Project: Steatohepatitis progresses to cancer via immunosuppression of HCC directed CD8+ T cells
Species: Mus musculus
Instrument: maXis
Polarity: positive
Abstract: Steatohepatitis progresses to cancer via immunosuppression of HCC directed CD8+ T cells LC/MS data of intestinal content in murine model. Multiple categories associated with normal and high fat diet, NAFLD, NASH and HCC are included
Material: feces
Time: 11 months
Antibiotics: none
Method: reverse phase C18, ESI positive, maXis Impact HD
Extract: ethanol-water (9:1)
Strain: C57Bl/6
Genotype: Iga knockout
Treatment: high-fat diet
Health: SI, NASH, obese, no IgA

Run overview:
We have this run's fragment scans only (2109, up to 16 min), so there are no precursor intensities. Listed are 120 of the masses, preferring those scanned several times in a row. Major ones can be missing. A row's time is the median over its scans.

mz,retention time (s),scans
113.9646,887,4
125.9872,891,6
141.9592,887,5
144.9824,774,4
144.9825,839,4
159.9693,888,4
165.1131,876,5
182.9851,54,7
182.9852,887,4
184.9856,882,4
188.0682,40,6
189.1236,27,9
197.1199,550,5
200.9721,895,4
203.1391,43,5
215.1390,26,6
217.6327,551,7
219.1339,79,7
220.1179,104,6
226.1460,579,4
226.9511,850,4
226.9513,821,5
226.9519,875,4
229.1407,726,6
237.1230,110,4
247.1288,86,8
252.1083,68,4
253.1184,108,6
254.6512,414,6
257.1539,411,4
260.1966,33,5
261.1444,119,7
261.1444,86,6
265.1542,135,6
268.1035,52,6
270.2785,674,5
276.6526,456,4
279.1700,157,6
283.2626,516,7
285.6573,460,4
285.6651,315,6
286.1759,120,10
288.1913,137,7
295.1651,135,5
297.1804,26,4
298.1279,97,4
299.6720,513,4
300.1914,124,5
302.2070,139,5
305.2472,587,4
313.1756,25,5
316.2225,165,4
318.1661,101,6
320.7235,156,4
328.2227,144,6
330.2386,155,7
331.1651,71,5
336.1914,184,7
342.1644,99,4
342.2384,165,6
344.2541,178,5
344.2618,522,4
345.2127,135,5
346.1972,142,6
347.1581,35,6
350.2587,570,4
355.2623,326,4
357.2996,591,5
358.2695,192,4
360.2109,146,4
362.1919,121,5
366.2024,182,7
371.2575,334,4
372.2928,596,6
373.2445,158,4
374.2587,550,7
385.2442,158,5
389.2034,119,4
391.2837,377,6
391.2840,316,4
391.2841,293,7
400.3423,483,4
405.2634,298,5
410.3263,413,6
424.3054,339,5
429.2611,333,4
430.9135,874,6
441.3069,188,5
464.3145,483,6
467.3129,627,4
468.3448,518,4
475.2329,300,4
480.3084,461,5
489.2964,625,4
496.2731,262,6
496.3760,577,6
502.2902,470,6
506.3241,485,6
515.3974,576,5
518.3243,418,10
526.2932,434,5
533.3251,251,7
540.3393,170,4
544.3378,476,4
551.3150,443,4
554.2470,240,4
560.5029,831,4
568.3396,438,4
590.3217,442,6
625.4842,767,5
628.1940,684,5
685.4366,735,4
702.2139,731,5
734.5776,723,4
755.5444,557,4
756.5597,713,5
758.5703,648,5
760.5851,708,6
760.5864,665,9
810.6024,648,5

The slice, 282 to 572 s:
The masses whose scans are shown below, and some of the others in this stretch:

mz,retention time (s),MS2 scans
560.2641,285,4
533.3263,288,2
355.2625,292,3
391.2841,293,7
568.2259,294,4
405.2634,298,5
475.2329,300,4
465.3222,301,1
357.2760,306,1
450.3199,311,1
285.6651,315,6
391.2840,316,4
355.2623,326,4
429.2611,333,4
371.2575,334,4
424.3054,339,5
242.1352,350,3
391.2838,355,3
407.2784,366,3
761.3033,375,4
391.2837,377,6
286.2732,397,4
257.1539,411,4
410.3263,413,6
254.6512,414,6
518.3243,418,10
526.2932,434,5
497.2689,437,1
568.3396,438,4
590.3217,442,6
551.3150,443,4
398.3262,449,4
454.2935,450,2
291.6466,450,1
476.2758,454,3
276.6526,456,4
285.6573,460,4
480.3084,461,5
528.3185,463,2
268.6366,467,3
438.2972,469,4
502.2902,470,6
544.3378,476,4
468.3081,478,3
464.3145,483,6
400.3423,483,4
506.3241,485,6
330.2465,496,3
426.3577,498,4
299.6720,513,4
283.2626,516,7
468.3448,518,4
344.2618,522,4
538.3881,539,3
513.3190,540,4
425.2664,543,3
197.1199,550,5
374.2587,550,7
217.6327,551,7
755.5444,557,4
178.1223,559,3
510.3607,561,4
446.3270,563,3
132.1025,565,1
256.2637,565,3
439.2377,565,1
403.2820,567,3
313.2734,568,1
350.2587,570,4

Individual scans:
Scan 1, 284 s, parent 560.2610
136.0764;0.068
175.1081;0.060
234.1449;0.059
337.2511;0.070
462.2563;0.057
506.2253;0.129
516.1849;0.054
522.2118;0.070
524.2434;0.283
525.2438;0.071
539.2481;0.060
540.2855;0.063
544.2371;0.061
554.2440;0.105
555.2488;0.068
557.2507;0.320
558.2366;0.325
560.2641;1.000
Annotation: Losses from the precursor: 2 H2O to 524.2434. By mass alone: 136.0764 C8H10NO+. Possible markers: 136.0764 (tyrosine immonium).

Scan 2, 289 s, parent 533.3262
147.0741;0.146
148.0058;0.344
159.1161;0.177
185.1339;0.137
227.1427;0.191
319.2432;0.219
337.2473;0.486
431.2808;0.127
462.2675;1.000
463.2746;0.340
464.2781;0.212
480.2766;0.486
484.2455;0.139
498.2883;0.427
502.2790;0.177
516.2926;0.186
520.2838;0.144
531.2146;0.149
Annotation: [M+NH4]+ of C26H45NO7S; probably Taurocholic acid, CC(CCC(=O)NCCS(=O)(=O)O)C1CCC2C3C(O)CC4CC(O)CCC4(C)C3CC(O)C12C or a near isomer. Class: Steroids and steroid derivatives.
Peak formulas, by exact mass:
- 185.1339: C14H17+
- 431.2808: C26H39O5+
- 462.2675: C26H40NO4S+
- 463.2746: C23H43O7S+ loss of C3H6N2
- 498.2883: C26H44NO6S+ loss of H2O + NH3

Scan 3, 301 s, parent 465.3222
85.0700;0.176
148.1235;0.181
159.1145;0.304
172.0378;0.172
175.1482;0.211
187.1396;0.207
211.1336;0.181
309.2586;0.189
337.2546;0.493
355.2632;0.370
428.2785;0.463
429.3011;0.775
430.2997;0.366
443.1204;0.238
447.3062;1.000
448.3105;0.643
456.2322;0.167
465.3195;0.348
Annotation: Best ion formula, uncertain: C27H45O6+. A better scan would help confirm this. Much of the strong signal is not assigned to this ion.

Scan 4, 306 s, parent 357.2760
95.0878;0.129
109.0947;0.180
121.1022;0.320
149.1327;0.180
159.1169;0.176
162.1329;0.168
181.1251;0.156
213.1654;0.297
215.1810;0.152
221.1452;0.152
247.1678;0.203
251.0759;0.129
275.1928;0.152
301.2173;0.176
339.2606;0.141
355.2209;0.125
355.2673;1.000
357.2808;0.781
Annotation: By mass alone: 149.1327 C11H17+, 121.1022 C9H13+.

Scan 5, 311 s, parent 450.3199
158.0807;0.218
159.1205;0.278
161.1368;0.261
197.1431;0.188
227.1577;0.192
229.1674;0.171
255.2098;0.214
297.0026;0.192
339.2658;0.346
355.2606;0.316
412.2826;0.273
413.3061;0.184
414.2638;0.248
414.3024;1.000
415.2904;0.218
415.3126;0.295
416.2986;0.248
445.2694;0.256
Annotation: Tentatively glycodeoxycholic acid, CC(CCC(=O)NCC(=O)O)C1CCC2C3CCC4CC(O)CCC4(C)C3CC(O)C12C or a related isomer (C26H43NO5, [M+H]+). Much of the strong signal is not assigned to this ion.

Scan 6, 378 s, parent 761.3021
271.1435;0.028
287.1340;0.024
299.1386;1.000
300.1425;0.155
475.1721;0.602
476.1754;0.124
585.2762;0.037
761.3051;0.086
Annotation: Tentatively Bilirubin glucuronide, C=CC1=C(C)C(=Cc2[nH]c(Cc3[nH]c(C=C4NC(=O)C(C)=C4C=C)c(C)c3CCC(=O)O)c(CCC(=O)OC3OC(C(=O)O)C(O)C(O)C3O)c2C)NC1=O or a related isomer (C39H44N4O12, [M+H]+). Class: Tetrapyrroles and derivatives.
Peak formulas, by exact mass:
- 299.1386: C14H21NO6+•
- 475.1721: C23H27N2O9+
- 761.3051: C39H45N4O12+ precursor
Candidates for C39H44N4O12 [M+H]+, with the chance of each:
- Bilirubin glucuronide, C=CC1=C(C)C(=Cc2[nH]c(Cc3[nH]c(C=C4NC(=O)C(C)=C4C=C)c(C)c3CCC(=O)O)c(CCC(=O)OC3OC(C(=O)O)C(O)C(O)C3O)c2C)NC1=O: 0.23
- mono(glucosyluronic acid)bilirubin, C=CC1=C(C)C(=Cc2[nH]c(Cc3[nH]c(C=C4NC(=O)C(C)=C4C=C)c(C)c3CCC(=O)OC3OC(C(=O)O)C(O)C(O)C3O)c(CCC(=O)O)c2C)NC1=O: 0.21
- C=CC1=C(C)C(=Cc2[nH]c(Cc3[nH]c(C=C4NC(=O)C(C)=C4C=C)c(C)c3CCC(=O)O)c(CCC(=O)OC3C(O)C(O)OC(C(=O)O)C3O)c2C)NC1=O: 0.03
- C=CC1=C(C)C(=Cc2[nH]c(Cc3[nH]c(C=C4NC(=O)C(C)=C4C=C)c(C)c3CCC(=O)O)c(CCC(=O)OC3C(O)OC(C(=O)O)C(O)C3O)c2C)NC1=O: 0.03
- not listed: 0.50

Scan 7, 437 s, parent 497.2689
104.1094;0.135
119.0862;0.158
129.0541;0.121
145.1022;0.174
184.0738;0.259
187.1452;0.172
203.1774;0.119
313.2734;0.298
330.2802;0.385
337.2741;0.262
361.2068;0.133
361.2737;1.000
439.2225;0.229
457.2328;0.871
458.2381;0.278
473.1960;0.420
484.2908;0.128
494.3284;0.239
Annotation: By mass alone: 145.1022 C11H13+, 119.0862 C9H11+.

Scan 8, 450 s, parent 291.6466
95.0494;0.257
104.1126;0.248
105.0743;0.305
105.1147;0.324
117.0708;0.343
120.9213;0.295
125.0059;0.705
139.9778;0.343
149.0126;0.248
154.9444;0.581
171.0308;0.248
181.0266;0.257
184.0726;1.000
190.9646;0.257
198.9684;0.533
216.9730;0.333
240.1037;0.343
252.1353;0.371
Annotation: Not annotated.

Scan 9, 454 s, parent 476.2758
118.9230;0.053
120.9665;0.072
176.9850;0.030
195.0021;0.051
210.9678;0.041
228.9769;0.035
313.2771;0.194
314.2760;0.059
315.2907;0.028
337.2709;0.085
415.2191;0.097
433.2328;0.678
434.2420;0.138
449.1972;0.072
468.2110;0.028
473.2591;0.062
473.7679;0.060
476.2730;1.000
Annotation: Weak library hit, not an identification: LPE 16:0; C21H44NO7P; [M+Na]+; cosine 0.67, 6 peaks.

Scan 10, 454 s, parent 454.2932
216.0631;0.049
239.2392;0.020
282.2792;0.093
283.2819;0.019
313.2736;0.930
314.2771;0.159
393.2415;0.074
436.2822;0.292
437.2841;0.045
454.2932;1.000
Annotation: Fragments are those of a lysophosphatidylethanolamine. Mass fits LPE 16:0, C21H44NO7P, as [M+H]+. The spectrum gives chain length, not branching or attachment site.
Peak formulas, by exact mass:
- 216.0631: C5H15NO6P+
- 282.2792: C18H36NO+ loss of C3H9O6P
- 313.2736: C19H37O3+ loss of C2H8NO4P
- 393.2415: C19H38O6P+ loss of C2H7NO
- 436.2822: C21H43NO6P+ loss of H2O
- 454.2932: C21H45NO7P+ precursor

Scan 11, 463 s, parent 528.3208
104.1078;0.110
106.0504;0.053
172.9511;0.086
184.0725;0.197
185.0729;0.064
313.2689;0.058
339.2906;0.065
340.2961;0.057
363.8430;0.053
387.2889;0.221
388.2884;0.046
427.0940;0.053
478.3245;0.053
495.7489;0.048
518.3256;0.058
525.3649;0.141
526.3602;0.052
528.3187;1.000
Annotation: By mass alone: 106.0504 C3H8NO3+, 104.1078 C5H14NO+. Possible markers: 104.1078 (choline).

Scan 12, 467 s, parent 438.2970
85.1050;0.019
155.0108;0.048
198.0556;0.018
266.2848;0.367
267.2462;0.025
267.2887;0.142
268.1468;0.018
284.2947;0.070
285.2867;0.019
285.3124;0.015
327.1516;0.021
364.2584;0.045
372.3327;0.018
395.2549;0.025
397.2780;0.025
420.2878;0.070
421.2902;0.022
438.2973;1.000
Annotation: Tentatively the lipid LPE O-16:1 (C21H44NO6P, [M+H]+). A better scan would help confirm this.
Peak formulas, by exact mass:
- 155.0108: C3H8O5P+
- 266.2848: C18H36N+ loss of C3H9O6P
- 284.2947: C18H38NO+ loss of C3H7O5P
- 420.2878: C21H43NO5P+ loss of H2O
- 438.2973: C21H45NO6P+ precursor

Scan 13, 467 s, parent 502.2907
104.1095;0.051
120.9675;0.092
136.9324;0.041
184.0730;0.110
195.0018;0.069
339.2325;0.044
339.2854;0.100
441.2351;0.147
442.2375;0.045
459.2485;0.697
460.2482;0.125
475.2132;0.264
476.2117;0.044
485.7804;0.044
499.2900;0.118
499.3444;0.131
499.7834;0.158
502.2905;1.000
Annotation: Probably LPE 18:1, C23H46NO7P, as [M+Na]+.

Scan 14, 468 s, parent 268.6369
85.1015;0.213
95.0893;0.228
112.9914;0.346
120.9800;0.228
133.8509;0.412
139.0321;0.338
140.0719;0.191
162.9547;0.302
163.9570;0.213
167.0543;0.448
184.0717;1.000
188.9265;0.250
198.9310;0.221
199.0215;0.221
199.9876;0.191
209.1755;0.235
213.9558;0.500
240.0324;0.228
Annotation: No confident match or formula.

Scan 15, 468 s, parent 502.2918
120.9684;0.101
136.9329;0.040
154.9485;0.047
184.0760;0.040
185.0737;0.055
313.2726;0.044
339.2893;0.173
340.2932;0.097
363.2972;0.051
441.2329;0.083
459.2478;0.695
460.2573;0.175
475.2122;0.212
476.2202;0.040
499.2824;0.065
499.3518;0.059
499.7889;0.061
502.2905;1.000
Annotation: C23H46NNaO7P+; most likely C23H46NO7P as [M+Na]+. No structure assigned. Class: Glycerophospholipids.
Peak formulas, by exact mass:
- 120.9684: C2H2O4P+
- 184.0760: C12H10NO+
- 459.2478: C21H41NaO7P+ loss of C2H5N

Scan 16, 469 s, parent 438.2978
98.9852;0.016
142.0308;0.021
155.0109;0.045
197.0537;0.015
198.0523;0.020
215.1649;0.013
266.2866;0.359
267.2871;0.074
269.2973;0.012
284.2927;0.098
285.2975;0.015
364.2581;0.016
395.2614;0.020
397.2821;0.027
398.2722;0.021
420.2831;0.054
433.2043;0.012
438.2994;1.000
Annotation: Tentatively the lipid LPE O-16:1 (C21H44NO6P, [M+H]+). A better scan would help confirm this.
Peak formulas, by exact mass:
- 98.9852: H4O4P+
- 155.0109: C3H8O5P+
- 266.2866: C18H36N+ loss of C3H9O6P
- 438.2994: C21H45NO6P+ precursor

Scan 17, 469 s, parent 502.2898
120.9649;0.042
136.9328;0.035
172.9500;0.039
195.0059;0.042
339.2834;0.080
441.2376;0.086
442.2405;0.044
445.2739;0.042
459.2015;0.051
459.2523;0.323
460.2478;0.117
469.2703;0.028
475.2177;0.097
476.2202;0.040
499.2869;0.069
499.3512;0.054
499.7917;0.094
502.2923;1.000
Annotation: Tentatively the lipid LPE 18:1 (C23H46NO7P, [M+Na]+).

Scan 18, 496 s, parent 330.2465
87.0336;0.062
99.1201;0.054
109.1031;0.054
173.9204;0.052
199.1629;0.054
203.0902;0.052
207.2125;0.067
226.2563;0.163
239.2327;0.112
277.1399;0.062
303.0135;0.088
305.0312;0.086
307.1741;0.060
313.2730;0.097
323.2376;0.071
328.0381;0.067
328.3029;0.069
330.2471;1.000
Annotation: No annotation.

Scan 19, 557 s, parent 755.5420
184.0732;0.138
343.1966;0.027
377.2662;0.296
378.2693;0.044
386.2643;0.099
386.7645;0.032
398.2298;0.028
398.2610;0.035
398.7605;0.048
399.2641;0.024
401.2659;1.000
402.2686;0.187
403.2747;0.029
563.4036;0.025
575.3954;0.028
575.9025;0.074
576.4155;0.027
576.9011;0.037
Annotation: Tentative formulas, best first: C41H75N2O10+ 0.10.

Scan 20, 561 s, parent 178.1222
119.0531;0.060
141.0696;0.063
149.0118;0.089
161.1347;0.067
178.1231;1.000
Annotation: Best ion formula, uncertain: C11H16NO+.

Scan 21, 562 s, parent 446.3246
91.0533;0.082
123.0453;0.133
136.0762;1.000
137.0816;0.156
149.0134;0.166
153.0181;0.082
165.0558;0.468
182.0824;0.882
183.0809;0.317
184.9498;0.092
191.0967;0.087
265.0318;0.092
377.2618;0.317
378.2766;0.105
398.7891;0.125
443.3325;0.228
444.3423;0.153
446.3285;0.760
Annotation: Best ion formula, uncertain: C27H44NO4+. Class: Carboxylic acids and derivatives.
Peak formulas, by exact mass:
- 123.0453: C7H7O2+
- 136.0762: C8H10NO+
- 153.0181: C7H5O4+
- 165.0558: C9H9O3+
- 182.0824: C9H12NO3+
- 183.0809: C13H11O+
- 378.2766: C23H38O4+•
- 446.3285: C27H44NO4+ precursor

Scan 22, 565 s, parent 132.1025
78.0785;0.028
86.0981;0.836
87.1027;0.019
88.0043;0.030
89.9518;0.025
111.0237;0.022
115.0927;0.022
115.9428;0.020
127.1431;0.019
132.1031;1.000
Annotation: Best ion formula, uncertain: C6H14NO2+. A better scan would help confirm this.

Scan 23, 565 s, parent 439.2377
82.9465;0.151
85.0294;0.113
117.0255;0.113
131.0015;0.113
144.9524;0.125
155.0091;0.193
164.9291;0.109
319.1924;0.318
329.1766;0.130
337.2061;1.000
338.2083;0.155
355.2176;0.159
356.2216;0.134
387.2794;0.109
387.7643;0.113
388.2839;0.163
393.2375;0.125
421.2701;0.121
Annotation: By mass alone: 85.0294 C4H5O2+.

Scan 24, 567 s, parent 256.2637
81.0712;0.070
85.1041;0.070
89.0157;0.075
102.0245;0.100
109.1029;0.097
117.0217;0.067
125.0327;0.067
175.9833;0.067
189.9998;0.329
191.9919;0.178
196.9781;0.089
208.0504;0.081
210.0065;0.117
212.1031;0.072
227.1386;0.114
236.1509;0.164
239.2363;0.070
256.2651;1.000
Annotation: Best ion formula, uncertain: C16H34NO+. Much of the strong signal is not assigned to this ion.

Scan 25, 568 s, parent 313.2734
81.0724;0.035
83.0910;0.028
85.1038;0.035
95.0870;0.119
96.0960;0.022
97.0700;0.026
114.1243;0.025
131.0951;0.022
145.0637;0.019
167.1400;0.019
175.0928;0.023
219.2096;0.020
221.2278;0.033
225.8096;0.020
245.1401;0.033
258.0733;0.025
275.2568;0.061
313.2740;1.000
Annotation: Best ion formula, uncertain: C19H37O3+. A better scan would help confirm this.

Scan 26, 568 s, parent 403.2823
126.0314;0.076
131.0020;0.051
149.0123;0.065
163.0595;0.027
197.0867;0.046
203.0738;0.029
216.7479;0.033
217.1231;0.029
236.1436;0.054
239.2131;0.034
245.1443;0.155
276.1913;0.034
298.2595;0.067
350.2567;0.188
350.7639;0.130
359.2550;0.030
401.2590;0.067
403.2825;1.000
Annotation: Best ion formula, uncertain: C23H40NaO4+. This ion alone may not settle the call.

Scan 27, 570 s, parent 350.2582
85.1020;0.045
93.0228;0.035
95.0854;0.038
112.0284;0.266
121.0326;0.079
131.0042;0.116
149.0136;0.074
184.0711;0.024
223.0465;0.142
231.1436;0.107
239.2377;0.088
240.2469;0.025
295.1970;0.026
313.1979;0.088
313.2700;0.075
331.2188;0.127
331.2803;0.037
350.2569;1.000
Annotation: By mass alone: 95.0854 C7H11+, 85.1020 C6H13+.

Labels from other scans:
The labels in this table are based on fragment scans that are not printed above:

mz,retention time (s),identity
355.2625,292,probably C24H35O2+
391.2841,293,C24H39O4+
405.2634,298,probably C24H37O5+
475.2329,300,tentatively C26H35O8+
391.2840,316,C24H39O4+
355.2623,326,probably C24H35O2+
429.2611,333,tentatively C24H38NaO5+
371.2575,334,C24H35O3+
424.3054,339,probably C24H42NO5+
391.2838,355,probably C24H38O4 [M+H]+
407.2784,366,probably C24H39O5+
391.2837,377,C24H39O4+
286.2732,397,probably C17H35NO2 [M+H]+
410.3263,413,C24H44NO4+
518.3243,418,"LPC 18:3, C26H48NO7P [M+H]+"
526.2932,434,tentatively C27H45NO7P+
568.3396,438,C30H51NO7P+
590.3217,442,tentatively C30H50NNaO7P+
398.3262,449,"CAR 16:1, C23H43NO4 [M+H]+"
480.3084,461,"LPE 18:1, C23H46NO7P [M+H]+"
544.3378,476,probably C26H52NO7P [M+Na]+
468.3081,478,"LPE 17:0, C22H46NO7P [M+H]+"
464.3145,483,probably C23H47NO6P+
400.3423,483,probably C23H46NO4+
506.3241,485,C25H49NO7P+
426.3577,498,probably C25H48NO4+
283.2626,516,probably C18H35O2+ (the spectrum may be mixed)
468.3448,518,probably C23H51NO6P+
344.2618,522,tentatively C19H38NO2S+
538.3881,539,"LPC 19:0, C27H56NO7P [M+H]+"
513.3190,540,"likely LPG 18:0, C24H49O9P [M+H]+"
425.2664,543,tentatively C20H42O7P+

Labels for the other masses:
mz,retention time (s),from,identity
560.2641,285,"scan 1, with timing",probably [M+2Na-H]+ of the molecule that gives 533.3263 (likely Taurocholic acid or an isomer)
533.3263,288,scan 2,"likely Taurocholic acid or an isomer, C26H45NO7S [M+NH4]+"
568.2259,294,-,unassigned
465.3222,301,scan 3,tentatively C27H45O6+ (the spectrum may be mixed)
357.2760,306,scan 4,unassigned
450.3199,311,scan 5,"tentatively glycodeoxycholic acid or an isomer, C26H43NO5 [M+H]+ (the spectrum may be mixed)"
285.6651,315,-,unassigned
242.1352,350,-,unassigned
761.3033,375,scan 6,"tentatively Bilirubin glucuronide or an isomer, C39H44N4O12 [M+H]+"
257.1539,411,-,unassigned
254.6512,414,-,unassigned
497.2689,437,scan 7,unassigned
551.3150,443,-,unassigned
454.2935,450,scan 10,"LPE 16:0, C21H44NO7P [M+H]+"
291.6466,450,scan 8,unassigned
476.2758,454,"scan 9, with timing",probably [M+Na]+ of the molecule that gives 454.2935 (LPE 16:0)
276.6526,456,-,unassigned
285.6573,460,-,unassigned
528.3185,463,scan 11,unassigned
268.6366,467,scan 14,unassigned
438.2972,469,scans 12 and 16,"tentatively LPE O-16:1, C21H44NO6P [M+H]+"
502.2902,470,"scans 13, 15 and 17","likely LPE 18:1, C23H46NO7P [M+Na]+"
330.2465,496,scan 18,unassigned
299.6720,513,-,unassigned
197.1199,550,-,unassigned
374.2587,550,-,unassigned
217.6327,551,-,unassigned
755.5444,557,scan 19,unassigned
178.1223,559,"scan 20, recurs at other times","tentatively C11H16NO+ (perhaps background, or a peak's tail)"
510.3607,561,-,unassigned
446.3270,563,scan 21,tentatively C27H44NO4+
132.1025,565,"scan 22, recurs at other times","tentatively C6H14NO2+ (perhaps background, or a peak's tail)"
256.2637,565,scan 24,tentatively C16H34NO+ (the spectrum may be mixed)
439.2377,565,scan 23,unassigned
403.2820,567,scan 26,tentatively C23H40NaO4+
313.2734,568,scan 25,tentatively C19H37O3+
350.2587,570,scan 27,unassigned

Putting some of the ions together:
- At 288 s, 2 masses probably come from one molecule, likely Taurocholic acid or an isomer (C26H45NO7S): 533.3263 [M+NH4]+ and 560.2641 [M+2Na-H]+.
- At 450 s, 2 masses probably come from one molecule, LPE 16:0 (C21H44NO7P): 454.2935 [M+H]+ and 476.2758 [M+Na]+.